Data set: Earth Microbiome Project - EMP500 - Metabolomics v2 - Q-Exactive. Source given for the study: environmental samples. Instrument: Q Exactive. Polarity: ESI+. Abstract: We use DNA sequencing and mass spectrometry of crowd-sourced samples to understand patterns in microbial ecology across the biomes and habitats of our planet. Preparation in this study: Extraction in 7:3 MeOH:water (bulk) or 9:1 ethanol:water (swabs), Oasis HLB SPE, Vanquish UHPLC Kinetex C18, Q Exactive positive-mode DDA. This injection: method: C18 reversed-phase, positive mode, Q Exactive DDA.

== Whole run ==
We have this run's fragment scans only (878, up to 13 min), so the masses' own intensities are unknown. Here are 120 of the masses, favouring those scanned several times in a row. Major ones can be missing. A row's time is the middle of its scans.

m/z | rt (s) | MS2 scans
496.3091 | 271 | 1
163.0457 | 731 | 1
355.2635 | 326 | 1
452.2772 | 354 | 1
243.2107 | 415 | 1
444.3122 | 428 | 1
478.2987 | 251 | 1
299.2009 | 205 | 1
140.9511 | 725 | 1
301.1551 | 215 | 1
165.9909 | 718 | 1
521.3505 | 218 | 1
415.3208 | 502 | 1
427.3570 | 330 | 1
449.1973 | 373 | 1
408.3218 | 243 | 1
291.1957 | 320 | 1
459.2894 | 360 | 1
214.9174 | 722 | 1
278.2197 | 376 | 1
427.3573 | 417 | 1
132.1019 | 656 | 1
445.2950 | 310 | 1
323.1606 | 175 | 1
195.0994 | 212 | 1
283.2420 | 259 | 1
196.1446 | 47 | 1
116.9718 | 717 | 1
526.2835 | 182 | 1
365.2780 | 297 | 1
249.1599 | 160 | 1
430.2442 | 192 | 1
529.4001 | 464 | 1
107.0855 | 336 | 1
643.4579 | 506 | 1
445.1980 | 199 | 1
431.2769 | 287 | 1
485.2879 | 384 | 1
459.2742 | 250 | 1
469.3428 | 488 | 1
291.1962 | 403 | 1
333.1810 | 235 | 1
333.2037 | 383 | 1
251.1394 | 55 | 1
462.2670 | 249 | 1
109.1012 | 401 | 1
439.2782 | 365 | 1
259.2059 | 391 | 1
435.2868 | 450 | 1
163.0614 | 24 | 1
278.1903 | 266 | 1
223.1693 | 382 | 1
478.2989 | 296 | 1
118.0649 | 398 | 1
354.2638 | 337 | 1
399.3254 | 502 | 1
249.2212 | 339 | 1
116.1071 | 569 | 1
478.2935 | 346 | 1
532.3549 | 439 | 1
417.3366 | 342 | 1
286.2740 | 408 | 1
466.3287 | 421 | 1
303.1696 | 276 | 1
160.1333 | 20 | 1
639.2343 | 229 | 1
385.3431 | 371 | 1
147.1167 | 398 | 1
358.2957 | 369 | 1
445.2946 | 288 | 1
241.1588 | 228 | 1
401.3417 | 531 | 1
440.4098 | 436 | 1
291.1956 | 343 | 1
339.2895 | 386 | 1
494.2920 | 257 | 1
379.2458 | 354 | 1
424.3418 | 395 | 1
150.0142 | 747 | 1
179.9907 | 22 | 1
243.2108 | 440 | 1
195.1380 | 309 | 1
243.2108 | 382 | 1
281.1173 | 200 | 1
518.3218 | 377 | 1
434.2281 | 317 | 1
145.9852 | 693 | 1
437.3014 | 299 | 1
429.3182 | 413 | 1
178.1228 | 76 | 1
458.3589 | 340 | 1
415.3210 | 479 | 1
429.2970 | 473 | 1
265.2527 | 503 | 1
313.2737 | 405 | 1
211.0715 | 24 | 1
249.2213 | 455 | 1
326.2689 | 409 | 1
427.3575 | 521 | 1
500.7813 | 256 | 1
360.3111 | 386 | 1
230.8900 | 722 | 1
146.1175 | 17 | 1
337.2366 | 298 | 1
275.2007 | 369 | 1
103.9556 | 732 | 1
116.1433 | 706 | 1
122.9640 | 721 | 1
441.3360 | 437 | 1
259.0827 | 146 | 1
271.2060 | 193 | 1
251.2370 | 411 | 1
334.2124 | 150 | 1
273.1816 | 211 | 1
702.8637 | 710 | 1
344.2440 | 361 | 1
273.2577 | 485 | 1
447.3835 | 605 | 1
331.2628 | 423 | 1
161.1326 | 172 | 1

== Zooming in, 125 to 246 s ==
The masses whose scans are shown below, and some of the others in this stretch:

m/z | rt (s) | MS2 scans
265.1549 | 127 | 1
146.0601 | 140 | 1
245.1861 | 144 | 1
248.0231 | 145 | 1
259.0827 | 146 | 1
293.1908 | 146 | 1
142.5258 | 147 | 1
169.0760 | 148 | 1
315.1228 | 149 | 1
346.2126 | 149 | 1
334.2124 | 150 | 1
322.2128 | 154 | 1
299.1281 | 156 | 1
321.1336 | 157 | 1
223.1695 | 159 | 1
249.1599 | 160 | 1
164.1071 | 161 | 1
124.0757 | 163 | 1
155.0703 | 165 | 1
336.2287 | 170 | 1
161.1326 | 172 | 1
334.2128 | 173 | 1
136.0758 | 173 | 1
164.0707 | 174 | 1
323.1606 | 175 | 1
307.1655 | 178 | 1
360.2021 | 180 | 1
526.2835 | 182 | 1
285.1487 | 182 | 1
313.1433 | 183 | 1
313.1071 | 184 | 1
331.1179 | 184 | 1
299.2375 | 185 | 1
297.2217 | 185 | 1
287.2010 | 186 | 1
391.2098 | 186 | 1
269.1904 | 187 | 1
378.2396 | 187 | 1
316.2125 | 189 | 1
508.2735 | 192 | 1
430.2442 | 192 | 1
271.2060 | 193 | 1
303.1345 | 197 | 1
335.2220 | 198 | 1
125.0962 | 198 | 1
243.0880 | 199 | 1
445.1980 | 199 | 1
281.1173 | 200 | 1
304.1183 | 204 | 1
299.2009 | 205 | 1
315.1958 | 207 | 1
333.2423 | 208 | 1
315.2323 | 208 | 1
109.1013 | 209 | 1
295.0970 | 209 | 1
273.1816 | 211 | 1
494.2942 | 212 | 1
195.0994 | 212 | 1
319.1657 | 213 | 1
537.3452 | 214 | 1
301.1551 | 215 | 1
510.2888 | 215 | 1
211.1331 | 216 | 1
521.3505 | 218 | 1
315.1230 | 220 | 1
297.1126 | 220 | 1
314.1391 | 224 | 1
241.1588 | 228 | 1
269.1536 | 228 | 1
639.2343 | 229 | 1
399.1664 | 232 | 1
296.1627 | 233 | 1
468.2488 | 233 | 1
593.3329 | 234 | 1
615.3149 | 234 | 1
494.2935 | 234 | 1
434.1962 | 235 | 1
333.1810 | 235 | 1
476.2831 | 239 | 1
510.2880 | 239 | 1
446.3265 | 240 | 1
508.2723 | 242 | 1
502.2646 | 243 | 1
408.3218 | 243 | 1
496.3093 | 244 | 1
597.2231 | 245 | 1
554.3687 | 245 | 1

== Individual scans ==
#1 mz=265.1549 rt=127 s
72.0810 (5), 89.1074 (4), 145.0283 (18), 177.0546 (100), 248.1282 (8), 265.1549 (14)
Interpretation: Neutral formula C14H20N2O3 ([M+H]+); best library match Feruloylputrescine, SMILES COc1cc(C=CC(=O)NCCCCN)ccc1O. Class: Cinnamic acids and derivatives.
Peak assignments:
  72.0810: C4H10N+ (loss of C10H11NO3)
  89.1074: C4H13N2+ (loss of C10H8O3)
  145.0283: C9H5O2+
  177.0546: C10H9O3+ feruloyl acylium
  248.1282: C14H18NO3+ (loss of NH3)
  265.1549: C14H21N2O3+ (precursor)

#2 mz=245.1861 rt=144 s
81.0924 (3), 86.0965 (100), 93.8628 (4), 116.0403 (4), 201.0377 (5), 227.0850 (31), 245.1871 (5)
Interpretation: Ion C12H25N2O3+, likely [M+H]+ of C12H24N2O3; structure open. Confidence 0.95. Likely class: Carboxylic acids and derivatives.
Peak assignments:
  86.0965: C5H12N+ (loss of C7H13NO3)
  245.1871: C12H25N2O3+ (precursor)

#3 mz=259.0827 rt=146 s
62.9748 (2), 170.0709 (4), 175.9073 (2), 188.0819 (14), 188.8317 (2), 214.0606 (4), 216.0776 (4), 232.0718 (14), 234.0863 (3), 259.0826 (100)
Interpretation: Ion C12H11N4O3+, likely [M+H]+ of C12H10N4O3; structure open. Confidence 0.96. Likely class: Pteridines and derivatives.
Peak assignments:
  170.0709: C10H8N3+ (loss of C2H3NO3)
  188.0819: C10H10N3O+ (loss of C2HNO2)
  214.0606: C11H8N3O2+ (loss of CH3NO)
  216.0776: C11H10N3O2+ (loss of HNCO)
  232.0718: C11H10N3O3+ (loss of HCN)
  259.0826: C12H11N4O3+ (precursor)
Structure candidates for C12H10N4O3 [M+H]+, most likely first:
  0.09 8-methoxy-7-methyl-1H-benzo[g]pteridine-2,4-dione, COc1cc2nc3[nH]c(=O)[nH]c(=O)c3nc2cc1C
  0.07 11-hydroxylumichrome, Cc1cc2nc3[nH]c(=O)[nH]c(=O)c3nc2cc1CO
  0.84 not listed

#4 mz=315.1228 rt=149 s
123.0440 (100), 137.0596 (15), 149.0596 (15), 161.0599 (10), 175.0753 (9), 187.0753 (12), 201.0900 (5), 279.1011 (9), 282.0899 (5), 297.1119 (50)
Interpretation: Ion C18H19O5+, likely [M+H]+ of C18H18O5; structure open. Confidence 0.74.
Peak assignments:
  123.0440: C7H7O2+ (loss of C11H12O3)
  137.0596: C8H9O2+ (loss of C10H10O3)
  149.0596: C9H9O2+ (loss of C9H10O3)
  161.0599: C10H9O2+ (loss of C8H10O3)
  175.0753: C11H11O2+ (loss of C7H8O3)
  187.0753: C12H11O2+ (loss of C6H8O3)
  279.1011: C18H15O3+ (loss of 2 H2O)
  297.1119: C18H17O4+ (loss of H2O)

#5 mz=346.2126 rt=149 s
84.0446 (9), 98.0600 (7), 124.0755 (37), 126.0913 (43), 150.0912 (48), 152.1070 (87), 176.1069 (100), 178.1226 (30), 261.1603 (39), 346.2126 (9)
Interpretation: Tentative composition C19H28N3O3+. Confidence 0.60.
Peak assignments:
  84.0446: C4H6NO+
  98.0600: C5H8NO+
  124.0755: C7H10NO+
  126.0913: C7H12NO+
  150.0912: C9H12NO+ (loss of C10H16N2O2)
  152.1070: C9H14NO+ (loss of C10H14N2O2)
  176.1069: C11H14NO+ (loss of C8H14N2O2)
  178.1226: C11H16NO+ (loss of C8H12N2O2)
  261.1603: C15H21N2O2+ (loss of C4H7NO)
  346.2126: C19H28N3O3+ (precursor)

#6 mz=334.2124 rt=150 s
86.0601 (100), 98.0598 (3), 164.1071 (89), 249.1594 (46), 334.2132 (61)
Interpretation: Ion C18H28N3O3+, likely [M+H]+ of C18H27N3O3; structure open. Confidence 0.82.
Peak assignments:
  86.0601: C4H8NO+
  164.1071: C10H14NO+ (loss of C8H14N2O2)
  249.1594: C14H21N2O2+ (loss of C4H7NO)
  334.2132: C18H28N3O3+ (precursor)

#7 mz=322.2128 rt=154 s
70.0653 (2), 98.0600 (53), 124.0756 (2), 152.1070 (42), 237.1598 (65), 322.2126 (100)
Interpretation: Ion C17H28N3O3+, likely [M+H]+ of C17H27N3O3; structure open. Confidence 0.73.
Peak assignments:
  98.0600: C5H8NO+
  152.1070: C9H14NO+ (loss of C8H14N2O2)
  237.1598: C13H21N2O2+ (loss of C4H7NO)
  322.2126: C17H28N3O3+ (precursor)

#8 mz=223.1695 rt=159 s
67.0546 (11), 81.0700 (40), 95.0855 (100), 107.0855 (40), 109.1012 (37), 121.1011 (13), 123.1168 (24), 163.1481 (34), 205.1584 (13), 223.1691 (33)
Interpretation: The ion is C14H23O2+. Confidence 1.00.
Peak assignments:
  67.0546: C5H7+ (loss of C9H16O2)
  81.0700: C6H9+ (loss of C8H14O2)
  95.0855: C7H11+ (loss of C7H12O2)
  107.0855: C8H11+ (loss of C6H12O2)
  109.1012: C8H13+ (loss of C6H10O2)
  121.1011: C9H13+ (loss of C5H10O2)
  123.1168: C9H15+ (loss of C5H8O2)
  163.1481: C12H19+ (loss of C2H4O2)
  205.1584: C14H21O+ (loss of H2O)
  223.1691: C14H23O2+ (precursor)

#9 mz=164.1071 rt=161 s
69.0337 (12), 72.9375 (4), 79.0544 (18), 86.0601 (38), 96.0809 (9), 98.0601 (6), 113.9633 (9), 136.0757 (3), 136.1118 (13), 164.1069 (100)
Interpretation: The ion is C10H14NO+. Confidence 0.99.
Peak assignments:
  69.0337: C4H5O+ (loss of C6H9N)
  79.0544: C6H7+ (loss of C4H7NO)
  86.0601: C4H8NO+ (loss of C6H6)
  96.0809: C6H10N+ (loss of C4H4O)
  98.0601: C5H8NO+ (loss of C5H6)
  136.0757: C8H10NO+ (loss of C2H4)
  136.1118: C9H14N+ (loss of CO)
  164.1069: C10H14NO+ (precursor)

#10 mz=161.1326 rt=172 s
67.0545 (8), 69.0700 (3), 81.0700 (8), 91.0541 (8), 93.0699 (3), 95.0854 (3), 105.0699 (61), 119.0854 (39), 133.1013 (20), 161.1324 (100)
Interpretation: The ion is C12H17+. Confidence 0.99.
Peak assignments:
  67.0545: C5H7+ (loss of C7H10)
  69.0700: C5H9+ (loss of C7H8)
  81.0700: C6H9+ (loss of C6H8)
  91.0541: C7H7+ (loss of C5H10)
  93.0699: C7H9+ (loss of C5H8)
  95.0854: C7H11+ (loss of C5H6)
  105.0699: C8H9+ (loss of C4H8)
  119.0854: C9H11+ (loss of C3H6)
  133.1013: C10H13+ (loss of C2H4)
  161.1324: C12H17+ (precursor)

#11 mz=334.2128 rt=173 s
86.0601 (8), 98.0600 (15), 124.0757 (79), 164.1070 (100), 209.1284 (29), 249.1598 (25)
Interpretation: Ion C18H28N3O3+, likely [M+H]+ of C18H27N3O3; structure open. Confidence 0.92.
Peak assignments:
  86.0601: C4H8NO+
  98.0600: C5H8NO+
  124.0757: C7H10NO+
  164.1070: C10H14NO+ (loss of C8H14N2O2)
  209.1284: C11H17N2O2+ (loss of C7H11NO)
  249.1598: C14H21N2O2+ (loss of C4H7NO)
Structure candidates for C18H27N3O3 [M+H]+, most likely first:
  0.07 O=C1CCCN1C=CCC(CCN1CCCC1=O)N1CCCC1=O (in silico)
  0.03 O=C1CCCN1C1CC(N2CCCC2=O)CC(N2CCCC2=O)C1 (in silico)
  0.90 not listed

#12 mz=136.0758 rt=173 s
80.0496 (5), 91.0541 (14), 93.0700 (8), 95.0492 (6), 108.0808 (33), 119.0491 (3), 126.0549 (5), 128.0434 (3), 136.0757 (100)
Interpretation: The ion is C8H10NO+. Confidence 1.00.
Peak assignments:
  80.0496: C5H6N+ (loss of C3H4O)
  91.0541: C7H7+ (loss of CH3NO)
  93.0700: C7H9+ (loss of HNCO)
  95.0492: C6H7O+ (loss of C2H3N)
  108.0808: C7H10N+ (loss of CO)
  119.0491: C8H7O+ (loss of NH3)
  136.0757: C8H10NO+ (precursor)

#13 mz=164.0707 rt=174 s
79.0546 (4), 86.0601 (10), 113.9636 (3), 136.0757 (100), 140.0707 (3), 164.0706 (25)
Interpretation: The ion is C9H10NO2+. Confidence 0.99.
Peak assignments:
  136.0757: C8H10NO+ (loss of CO)
  164.0706: C9H10NO2+ (precursor)

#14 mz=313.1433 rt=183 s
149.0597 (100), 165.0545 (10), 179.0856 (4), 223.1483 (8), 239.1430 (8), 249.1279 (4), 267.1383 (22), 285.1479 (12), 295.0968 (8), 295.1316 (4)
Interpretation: The ion is C19H21O4+. Confidence 0.98.
Peak assignments:
  149.0597: C9H9O2+ (loss of C10H12O2)
  165.0545: C9H9O3+ (loss of C10H12O)
  223.1483: C17H19+ (loss of C2H2O4)
  239.1430: C17H19O+ (loss of C2H2O3)
  267.1383: C18H19O2+ (loss of CH2O2)
  285.1479: C18H21O3+ (loss of CO)

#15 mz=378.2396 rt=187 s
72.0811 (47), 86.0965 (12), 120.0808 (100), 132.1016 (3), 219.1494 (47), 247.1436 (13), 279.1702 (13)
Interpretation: Tentatively Phe-Leu-Val, CC(C)CC(NC(=O)C(N)Cc1ccccc1)C(=O)NC(C(=O)O)C(C)C or a related isomer (C20H31N3O4, [M+H]+). Confidence 0.53. Likely class: Polypeptides.
Peak assignments:
  72.0811: C4H10N+
  86.0965: C5H12N+
  120.0808: C8H10N+
  219.1494: C13H19N2O+ (loss of C7H13NO3)
  247.1436: C14H19N2O2+ (loss of C6H13NO2)
  279.1702: C15H23N2O3+ (loss of C5H9NO)

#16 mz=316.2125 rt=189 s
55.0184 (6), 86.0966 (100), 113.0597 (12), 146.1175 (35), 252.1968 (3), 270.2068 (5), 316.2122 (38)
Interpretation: Ion C16H30NO5+, likely [M+H]+ of C16H29NO5; structure open. This scan alone may not settle the call. Confidence 0.77.
Peak assignments:
  55.0184: C3H3O+
  86.0966: C5H12N+
  113.0597: C6H9O2+
  146.1175: C7H16NO2+ (loss of C9H14O3)
  270.2068: C15H28NO3+ (loss of CH2O2)
  316.2122: C16H30NO5+ (precursor)
Structure candidates for C16H29NO5 [M+H]+, most likely first:
  0.08 CC(C)CC(NC(=O)CCCCCCCCC(=O)O)C(=O)O (in silico)
  0.04 CCC(C)C(NC(=O)CCCCCCCCC(=O)O)C(=O)O (in silico)
  0.88 not listed

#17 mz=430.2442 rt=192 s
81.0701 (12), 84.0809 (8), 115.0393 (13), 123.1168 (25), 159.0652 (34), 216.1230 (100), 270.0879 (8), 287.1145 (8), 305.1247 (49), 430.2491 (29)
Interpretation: Likely COC(=O)CCC(=O)OCCN1C(C)(C)CC(OC(=O)CCC(=O)OC)CC1(C)C (C21H35NO8, [M+H]+). This scan alone may not settle the call. Confidence 0.72.
Peak assignments:
  81.0701: C6H9+
  84.0809: C5H10N+ tetrahydropyridinium (piperidine type)
  115.0393: C5H7O3+
  123.1168: C9H15+
  159.0652: C7H11O4+
  216.1230: C10H18NO4+
Structure candidates for C21H35NO8 [M+H]+, most likely first:
  0.72 COC(=O)CCC(=O)OCCN1C(C)(C)CC(OC(=O)CCC(=O)OC)CC1(C)C
  0.28 not listed

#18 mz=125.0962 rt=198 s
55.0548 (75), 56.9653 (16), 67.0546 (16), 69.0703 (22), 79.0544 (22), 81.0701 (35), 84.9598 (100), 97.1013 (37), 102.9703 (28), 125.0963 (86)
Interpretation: Ion C8H13O+, likely [M+H]+ of C8H12O; structure open. Confidence 0.78.
Peak assignments:
  55.0548: C4H7+ (loss of C4H6O)
  67.0546: C5H7+ (loss of C3H6O)
  69.0703: C5H9+ (loss of C3H4O)
  79.0544: C6H7+ (loss of C2H6O)
  81.0701: C6H9+ (loss of C2H4O)
  97.1013: C7H13+ (loss of CO)
  125.0963: C8H13O+ (precursor)

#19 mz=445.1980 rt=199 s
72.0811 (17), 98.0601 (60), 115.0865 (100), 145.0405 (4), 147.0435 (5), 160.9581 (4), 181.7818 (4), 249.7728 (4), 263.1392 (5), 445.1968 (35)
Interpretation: Small ions: 115.0865 C5H11N2O+, 98.0601 C5H8NO+, 72.0811 C4H10N+. No formula scored well. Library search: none.

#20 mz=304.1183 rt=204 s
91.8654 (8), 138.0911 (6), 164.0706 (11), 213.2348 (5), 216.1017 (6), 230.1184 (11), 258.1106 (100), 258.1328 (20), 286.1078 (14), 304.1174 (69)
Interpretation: The ion is C16H18NO5+. This scan alone may not settle the call.

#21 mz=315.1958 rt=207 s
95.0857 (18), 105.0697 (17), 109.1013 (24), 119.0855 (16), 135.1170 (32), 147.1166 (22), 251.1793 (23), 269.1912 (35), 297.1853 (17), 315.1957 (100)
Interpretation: The ion is C20H27O3+. Confidence 0.99.
Peak assignments:
  95.0857: C7H11+
  105.0697: C8H9+
  109.1013: C8H13+
  119.0855: C9H11+ (loss of C11H16O3)
  135.1170: C10H15+ (loss of C10H12O3)
  147.1166: C11H15+ (loss of C9H12O3)
  251.1793: C19H23+ (loss of CH2O2 + H2O)
  297.1853: C20H25O2+ (loss of H2O)
  315.1957: C20H27O3+ (precursor)
Structure candidates, most likely first:
  0.07 7beta,12alpha-Dihydroxykaurenolide, C=C1CC23CC1C(O)CC2C1(C)CCCC2(C)C(=O)OC(C21)C3O as [M+H-H2O]+
  0.05 7beta,18-Dihydroxykaurenolide, C=C1CC23CC1CCC2C1(C)CCCC2(CO)C(=O)OC(C21)C3O as [M+H-H2O]+
  0.03 C=C1CC23CC1CCC2C1(C)CCCC2(C)C(=O)OC(C3=O)C21 as [M+H]+
  0.85 not listed

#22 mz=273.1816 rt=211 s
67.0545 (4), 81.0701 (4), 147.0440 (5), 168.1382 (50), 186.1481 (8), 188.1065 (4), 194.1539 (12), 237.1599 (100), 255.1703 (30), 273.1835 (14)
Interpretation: Ion C13H25N2O4+, likely [M+H]+ of C13H24N2O4; structure open. Confidence 0.87. Likely class: Fatty Acyls.
Peak assignments:
  67.0545: C5H7+
  81.0701: C6H9+ (loss of C7H16N2O4)
  147.0440: C9H7O2+
  168.1382: C10H18NO+ (loss of C3H7NO3)
  186.1481: C10H20NO2+ (loss of C3H5NO2)
  194.1539: C12H20NO+ (loss of CH5NO3)
  237.1599: C13H21N2O2+ (loss of 2 H2O)
  255.1703: C13H23N2O3+ (loss of H2O)
  273.1835: C13H25N2O4+ (precursor)

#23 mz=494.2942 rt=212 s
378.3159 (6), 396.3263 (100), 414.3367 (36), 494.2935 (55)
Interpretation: Ion C27H44NO5S+, likely [M+H]+ of C27H43NO5S; structure open. This scan alone may not settle the call. Confidence 0.76.
Peak assignments:
  396.3263: C27H42NO+ (loss of H2O4S)
  414.3367: C27H44NO2+ (loss of SO3)
  494.2935: C27H44NO5S+ (precursor)

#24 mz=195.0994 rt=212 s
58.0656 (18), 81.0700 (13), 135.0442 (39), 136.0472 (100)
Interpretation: Tentative composition C9H16NaO3+. Another ion of the same compound would help confirm this.

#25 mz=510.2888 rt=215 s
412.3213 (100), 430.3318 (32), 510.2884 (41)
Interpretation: Tentative composition C27H44NO6S+. Confidence 0.73. Likely class: Steroids and steroid derivatives.
Peak assignments:
  412.3213: C27H42NO2+ (loss of H2O4S)
  430.3318: C27H44NO3+ (loss of SO3)
  510.2884: C27H44NO6S+ (precursor)

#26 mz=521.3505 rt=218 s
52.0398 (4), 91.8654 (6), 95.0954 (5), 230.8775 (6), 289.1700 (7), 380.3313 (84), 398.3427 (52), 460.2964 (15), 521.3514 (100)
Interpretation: Precursor loses C2H8NO4P to 380.3313. Ranked ion formulas (unconfirmed): C29H50N2O4P+, score 0.09. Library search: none.

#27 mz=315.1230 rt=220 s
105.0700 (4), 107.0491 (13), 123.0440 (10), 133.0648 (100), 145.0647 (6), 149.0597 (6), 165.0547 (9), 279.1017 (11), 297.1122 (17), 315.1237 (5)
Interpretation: Ion C18H19O5+, likely [M+H]+ of C18H18O5; structure open. Confidence 0.99. Likely class: Furanoid lignans.
Peak assignments:
  107.0491: C7H7O+
  123.0440: C7H7O2+ (loss of C11H12O3)
  133.0648: C9H9O+ (loss of C9H10O4)
  145.0647: C10H9O+ (loss of C8H10O4)
  149.0597: C9H9O2+ (loss of C9H10O3)
  165.0547: C9H9O3+ (loss of C9H10O2)
  279.1017: C18H15O3+ (loss of 2 H2O)
  297.1122: C18H17O4+ (loss of H2O)
  315.1237: C18H19O5+ (precursor)
Structure candidates for C18H18O5 [M+H]+, most likely first:
  0.26 5-Hydroxyenterolactone, O=C1OCC(Cc2cccc(O)c2)C1Cc1cc(O)cc(O)c1
  0.10 4'-Hydroxyenterolactone, O=C1OCC(Cc2ccc(O)c(O)c2)C1Cc1cccc(O)c1
  0.08 4-Hydroxyenterolactone, O=C1OCC(Cc2cccc(O)c2)C1Cc1ccc(O)c(O)c1
  0.04 6'-Hydroxyenterolactone, O=C1OCC(Cc2cc(O)ccc2O)C1Cc1cccc(O)c1
  0.04 6-Hydroxyenterolactone, O=C1OCC(Cc2cccc(O)c2)C1Cc1cc(O)ccc1O
  0.48 not listed

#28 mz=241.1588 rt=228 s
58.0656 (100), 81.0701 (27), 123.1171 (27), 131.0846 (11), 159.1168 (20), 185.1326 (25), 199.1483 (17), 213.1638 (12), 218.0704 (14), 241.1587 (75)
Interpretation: Precursor loses CO to 213.1638, C2H2O to 199.1483. Small ions: 159.1168 C12H15+, 123.1171 C9H15+, 81.0701 C6H9+. No formula scored well. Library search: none.

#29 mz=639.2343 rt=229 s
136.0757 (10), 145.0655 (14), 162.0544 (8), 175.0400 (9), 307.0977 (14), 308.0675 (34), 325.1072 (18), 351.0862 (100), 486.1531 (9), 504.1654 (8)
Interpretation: Ion C36H35N2O9+, likely [M+H]+ of C36H34N2O9; structure open. Confidence 0.80.
Peak assignments:
  136.0757: C8H10NO+
  145.0655: C10H9O+
  162.0544: C9H8NO2+
  175.0400: C10H7O3+
  308.0675: C18H12O5+•
  325.1072: C19H17O5+
  351.0862: C20H15O6+
  504.1654: C28H26NO8+ (loss of C8H9NO)
Structure candidates for C36H34N2O9 [M+H]+, most likely first:
  0.07 COc1cc(C2Oc3c(OC)cc(C=CC(=O)NC=Cc4ccc(O)cc4)cc3C2C(=O)NCC(O)c2ccc(O)cc2)ccc1O (in silico)
  0.05 COc1cc(C=C(Oc2ccc(C=CC(=O)NC=Cc3ccc(O)cc3)cc2OC)C(=O)NCC(O)c2ccc(O)cc2)ccc1O (in silico)
  0.88 not listed

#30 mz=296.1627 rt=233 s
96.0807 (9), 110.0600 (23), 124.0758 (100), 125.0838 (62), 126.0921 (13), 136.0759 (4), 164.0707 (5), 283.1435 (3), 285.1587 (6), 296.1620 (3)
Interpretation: Small ions: 124.0758 C7H10NO+, 110.0600 C6H8NO+, 96.0807 C6H10N+. Ranked ion formulas (unconfirmed): C12H27NO5P+, score 0.31. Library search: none.

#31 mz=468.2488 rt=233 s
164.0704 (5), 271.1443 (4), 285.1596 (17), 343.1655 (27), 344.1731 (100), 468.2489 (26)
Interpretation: Ranked ion formulas (unconfirmed): C26H34N3O5+, score 0.27. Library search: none.

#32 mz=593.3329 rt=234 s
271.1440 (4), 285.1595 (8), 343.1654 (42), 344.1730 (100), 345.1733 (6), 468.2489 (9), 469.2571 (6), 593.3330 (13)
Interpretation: Ion C33H45N4O6+, likely [M+H]+ of C33H44N4O6; structure open. Confidence 0.74. Likely class: Tetrapyrroles and derivatives.
Peak assignments:
  285.1595: C17H21N2O2+
  343.1654: C19H23N2O4+
  344.1730: C19H24N2O4+•
  468.2489: C26H34N3O5+ (loss of C7H11NO)
  593.3330: C33H45N4O6+ (precursor)
Structure candidates for C33H44N4O6 [M+H]+, most likely first:
  0.16 CCC1=C(C)C(Cc2[nH]c(C=C3N=C(CC4NC(=O)C(C)C4CC)C(C)=C3CCC(=O)O)c(CCC(=O)O)c2C)NC1=O (in silico)
  0.84 not listed

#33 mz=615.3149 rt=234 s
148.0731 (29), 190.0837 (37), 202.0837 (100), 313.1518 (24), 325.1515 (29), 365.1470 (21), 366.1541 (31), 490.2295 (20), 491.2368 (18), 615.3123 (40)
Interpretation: Elutes with scan 32, and together they fit one molecule, C33H44N4O6, as [M+H]+ there and [M+Na]+ here. Tentatively Urobilinogen, CCC1=C(C)C(Cc2[nH]c(Cc3[nH]c(CC4NC(=O)C(C)=C4CC)c(C)c3CCC(=O)O)c(CCC(=O)O)c2C)NC1=O (C33H44N4O6, [M+Na]+). Confidence 0.68. Likely class: Tetrapyrroles and derivatives.
Peak assignments:
  148.0731: C7H11NNaO+
  190.0837: C9H13NNaO2+
  202.0837: C10H13NNaO2+
  313.1518: C16H22N2NaO3+
  365.1470: C19H22N2NaO4+
  615.3123: C33H44N4NaO6+ (precursor)
Structure candidates for C33H44N4O6 [M+Na]+, most likely first:
  0.68 Urobilinogen, CCC1=C(C)C(Cc2[nH]c(Cc3[nH]c(CC4NC(=O)C(C)=C4CC)c(C)c3CCC(=O)O)c(CCC(=O)O)c2C)NC1=O
  0.08 CCC1=C(C)C(Cc2[nH]c(Cc3[nH]c(CC4NC(=O)C(CC)=C4C)c(C)c3CCC(=O)O)c(CCC(=O)O)c2C)NC1=O
  0.24 not listed

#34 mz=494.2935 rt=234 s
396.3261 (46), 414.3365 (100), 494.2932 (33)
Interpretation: Ion C27H44NO5S+, likely [M+H]+ of C27H43NO5S; structure open. Confidence 0.76.
Peak assignments:
  396.3261: C27H42NO+ (loss of H2O4S)
  414.3365: C27H44NO2+ (loss of SO3)
  494.2932: C27H44NO5S+ (precursor)
Structure candidates for C27H43NO5S [M+H]+, most likely first:
  0.10 CC1CCC2C(C)C3CCC4C(CC5C4CC(=O)C4CC(OS(=O)(=O)O)CCC45C)C3CN2C1 (in silico)
  0.03 CC1CCC2C(C)C3CCC4C(CC5C4CC(OS(=O)(=O)O)C4CC(=O)CCC45C)C3CN2C1 (in silico)
  0.87 not listed

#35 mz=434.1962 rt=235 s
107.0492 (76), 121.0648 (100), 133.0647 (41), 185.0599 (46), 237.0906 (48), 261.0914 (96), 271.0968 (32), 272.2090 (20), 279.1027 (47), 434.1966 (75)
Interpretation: Tentative composition C26H28NO5+. Confidence 0.67.
Peak assignments:
  107.0492: C7H7O+
  121.0648: C8H9O+
  133.0647: C9H9O+
  185.0599: C12H9O2+
  237.0906: C16H13O2+ (loss of C10H15NO3)
  261.0914: C18H13O2+ (loss of C8H15NO3)
  271.0968: C16H15O4+ (loss of C10H13NO)
  434.1966: C26H28NO5+ (precursor)

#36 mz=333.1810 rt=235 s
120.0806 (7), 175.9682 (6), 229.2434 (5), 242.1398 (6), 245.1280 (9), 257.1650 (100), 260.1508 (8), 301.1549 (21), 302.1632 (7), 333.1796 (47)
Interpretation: Tentative composition C18H25N2O4+. Confidence 0.77.
Peak assignments:
  120.0806: C8H10N+
  245.1280: C14H17N2O2+ (loss of C4H8O2)
  257.1650: C16H21N2O+ (loss of C2H4O3)
  301.1549: C17H21N2O3+ (loss of CH4O)
  333.1796: C18H25N2O4+ (precursor)

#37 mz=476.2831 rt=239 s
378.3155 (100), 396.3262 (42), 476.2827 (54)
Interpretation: Tentative composition C27H42NO4S+. Confidence 0.72.
Peak assignments:
  378.3155: C27H40N+ (loss of H2O4S)
  396.3262: C27H42NO+ (loss of SO3)
  476.2827: C27H42NO4S+ (precursor)

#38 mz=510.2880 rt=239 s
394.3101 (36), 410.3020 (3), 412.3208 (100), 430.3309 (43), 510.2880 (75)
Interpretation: Tentative composition C27H44NO6S+. Confidence 0.69. Likely class: Steroids and steroid derivatives.
Peak assignments:
  412.3208: C27H42NO2+ (loss of H2O4S)
  430.3309: C27H44NO3+ (loss of SO3)
  510.2880: C27H44NO6S+ (precursor)

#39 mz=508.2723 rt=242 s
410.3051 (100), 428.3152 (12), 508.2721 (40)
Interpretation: Tentative composition C27H42NO6S+. Confidence 0.65. Likely class: Steroids and steroid derivatives.
Peak assignments:
  410.3051: C27H40NO2+ (loss of H2O4S)
  428.3152: C27H42NO3+ (loss of SO3)
  508.2721: C27H42NO6S+ (precursor)

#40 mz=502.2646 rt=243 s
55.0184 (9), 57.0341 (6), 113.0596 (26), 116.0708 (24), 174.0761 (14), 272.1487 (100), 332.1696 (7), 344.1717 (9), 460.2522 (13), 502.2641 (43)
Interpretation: Small ions: 174.0761 C7H12NO4+, 116.0708 C5H10NO2+, 113.0596 C6H9O2+. No formula scored well. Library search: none.

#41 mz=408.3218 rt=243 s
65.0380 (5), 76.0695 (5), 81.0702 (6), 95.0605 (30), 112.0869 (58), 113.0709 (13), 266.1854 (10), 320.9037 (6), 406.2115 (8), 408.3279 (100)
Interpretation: Ranked ion formulas (unconfirmed): C23H42N3O3+, score 0.74. Top candidate: [M+H]+ of C23H41N3O3. If C23H42N3O3+: fragment formulas: 266.1854 C14H24N3O2+, 113.0709 C5H9N2O+, 112.0869 C5H10N3+, 95.0605 C5H7N2+, 81.0702 C6H9+, 65.0380 C5H5+. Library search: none.

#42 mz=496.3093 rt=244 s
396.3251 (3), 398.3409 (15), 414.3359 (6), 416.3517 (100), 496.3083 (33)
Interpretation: Tentative composition C27H46NO5S+. Confidence 0.60. Likely class: Steroids and steroid derivatives.
Peak assignments:
  398.3409: C27H44NO+ (loss of H2O4S)
  414.3359: C27H44NO2+ (loss of H2O3S)
  416.3517: C27H46NO2+ (loss of SO3)
  496.3083: C27H46NO5S+ (precursor)
Structure candidates for C27H45NO5S [M+H]+, most likely first:
  0.10 CC(C)CCCC(C)C1CCC2C3CC(=NO)C4=CC(OS(=O)(=O)O)CCC4(C)C3CCC12C
  0.05 CC1CCC2C(C)C3CCC4C(CC5C4CC(O)C4CC(OS(=O)(=O)O)CCC45C)C3CN2C1 (in silico)
  0.85 not listed

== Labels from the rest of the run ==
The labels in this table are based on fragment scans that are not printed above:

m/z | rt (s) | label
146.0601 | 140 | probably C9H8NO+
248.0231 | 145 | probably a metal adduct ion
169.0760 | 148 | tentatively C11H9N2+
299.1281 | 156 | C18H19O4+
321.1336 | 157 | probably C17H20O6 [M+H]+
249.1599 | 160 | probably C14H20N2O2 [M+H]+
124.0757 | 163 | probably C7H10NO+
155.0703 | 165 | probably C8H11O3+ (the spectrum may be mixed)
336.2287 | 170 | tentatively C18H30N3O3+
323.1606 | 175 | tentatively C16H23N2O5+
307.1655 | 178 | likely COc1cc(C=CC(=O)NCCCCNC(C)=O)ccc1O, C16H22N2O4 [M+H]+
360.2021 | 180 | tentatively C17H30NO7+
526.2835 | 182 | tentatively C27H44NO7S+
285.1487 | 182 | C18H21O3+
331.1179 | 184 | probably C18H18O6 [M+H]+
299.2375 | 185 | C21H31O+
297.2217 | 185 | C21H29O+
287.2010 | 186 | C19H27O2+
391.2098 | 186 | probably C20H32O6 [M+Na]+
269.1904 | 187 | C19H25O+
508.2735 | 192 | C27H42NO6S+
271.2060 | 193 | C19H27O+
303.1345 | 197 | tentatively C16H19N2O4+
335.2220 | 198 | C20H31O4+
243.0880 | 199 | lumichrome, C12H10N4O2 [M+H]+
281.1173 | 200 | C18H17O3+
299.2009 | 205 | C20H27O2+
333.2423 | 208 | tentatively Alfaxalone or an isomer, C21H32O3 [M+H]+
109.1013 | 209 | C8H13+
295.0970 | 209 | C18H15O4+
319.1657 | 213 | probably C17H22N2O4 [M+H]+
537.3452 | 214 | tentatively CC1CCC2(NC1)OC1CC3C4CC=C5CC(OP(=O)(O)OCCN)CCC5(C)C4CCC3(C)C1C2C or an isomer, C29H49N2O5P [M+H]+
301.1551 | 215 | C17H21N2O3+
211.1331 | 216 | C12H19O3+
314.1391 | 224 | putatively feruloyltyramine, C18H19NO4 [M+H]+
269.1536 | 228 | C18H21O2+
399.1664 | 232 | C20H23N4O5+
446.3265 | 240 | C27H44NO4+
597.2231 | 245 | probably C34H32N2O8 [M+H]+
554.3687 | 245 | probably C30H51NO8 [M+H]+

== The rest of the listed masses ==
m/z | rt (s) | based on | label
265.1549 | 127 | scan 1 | putatively Feruloylputrescine, C14H20N2O3 [M+H]+
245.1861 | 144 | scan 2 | probably C12H24N2O3 [M+H]+
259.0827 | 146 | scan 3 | probably C12H10N4O3 [M+H]+
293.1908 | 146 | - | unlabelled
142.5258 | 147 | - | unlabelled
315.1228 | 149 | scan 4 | probably C18H18O5 [M+H]+
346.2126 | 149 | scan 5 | tentatively C19H28N3O3+
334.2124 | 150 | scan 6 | probably C18H27N3O3 [M+H]+
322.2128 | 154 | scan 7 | probably C17H27N3O3 [M+H]+
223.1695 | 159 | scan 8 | C14H23O2+
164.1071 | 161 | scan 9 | C10H14NO+
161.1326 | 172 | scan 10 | C12H17+
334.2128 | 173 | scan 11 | probably C18H27N3O3 [M+H]+
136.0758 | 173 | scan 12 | C8H10NO+
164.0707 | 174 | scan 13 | C9H10NO2+
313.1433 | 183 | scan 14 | C19H21O4+
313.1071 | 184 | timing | probably [M+H-H2O]+ of the molecule that gives 331.1179 (C18H18O6)
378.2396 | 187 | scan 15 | tentatively Phe-Leu-Val or an isomer, C20H31N3O4 [M+H]+
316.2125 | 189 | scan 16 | probably C16H29NO5 [M+H]+
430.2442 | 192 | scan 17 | likely COC(=O)CCC(=O)OCCN1C(C)(C)CC(OC(=O)CCC(=O)OC)CC1(C)C, C21H35NO8 [M+H]+, usually a lab contaminant
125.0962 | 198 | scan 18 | probably C8H12O [M+H]+
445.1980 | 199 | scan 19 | unlabelled
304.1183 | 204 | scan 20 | probably C16H18NO5+
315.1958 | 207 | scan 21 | C20H27O3+
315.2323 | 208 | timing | probably [M+H-H2O]+ of the molecule that gives 333.2423 (tentatively Alfaxalone or an isomer)
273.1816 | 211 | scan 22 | probably C13H24N2O4 [M+H]+
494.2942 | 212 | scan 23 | probably C27H43NO5S [M+H]+
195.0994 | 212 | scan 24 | tentatively C9H16NaO3+
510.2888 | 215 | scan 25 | tentatively C27H44NO6S+
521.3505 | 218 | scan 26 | unlabelled
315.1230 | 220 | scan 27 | probably C18H18O5 [M+H]+
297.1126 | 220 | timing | probably [M+H-H2O]+ of the molecule that gives 315.1230 (C18H18O5)
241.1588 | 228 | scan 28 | unlabelled
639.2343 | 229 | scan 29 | probably C36H34N2O9 [M+H]+
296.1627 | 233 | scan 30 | unlabelled
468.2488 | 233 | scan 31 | unlabelled
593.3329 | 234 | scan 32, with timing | probably [M+H]+ of the molecule that gives 615.3149 (tentatively Urobilinogen)
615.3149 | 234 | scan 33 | tentatively Urobilinogen, C33H44N4O6 [M+Na]+
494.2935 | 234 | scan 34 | probably C27H43NO5S [M+H]+
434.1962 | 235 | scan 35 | tentatively C26H28NO5+
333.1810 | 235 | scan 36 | tentatively C18H25N2O4+
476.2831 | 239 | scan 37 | tentatively C27H42NO4S+
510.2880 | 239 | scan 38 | tentatively C27H44NO6S+
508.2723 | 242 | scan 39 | tentatively C27H42NO6S+
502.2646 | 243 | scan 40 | unlabelled
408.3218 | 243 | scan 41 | unlabelled
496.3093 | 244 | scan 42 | tentatively C27H46NO5S+

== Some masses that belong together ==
- At 184 s, 2 masses probably come from one molecule, C18H18O6: 331.1179 [M+H]+ and 313.1071 [M+H-H2O]+.
- At 208 s, 2 masses probably come from one molecule, tentatively Alfaxalone or an isomer (C21H32O3): 333.2423 [M+H]+ and 315.2323 [M+H-H2O]+.
- At 220 s, 2 masses probably come from one molecule, C18H18O5: 315.1230 [M+H]+ and 297.1126 [M+H-H2O]+.
- At 234 s, 2 masses probably come from one molecule, tentatively Urobilinogen (C33H44N4O6): 615.3149 [M+Na]+ and 593.3329 [M+H]+.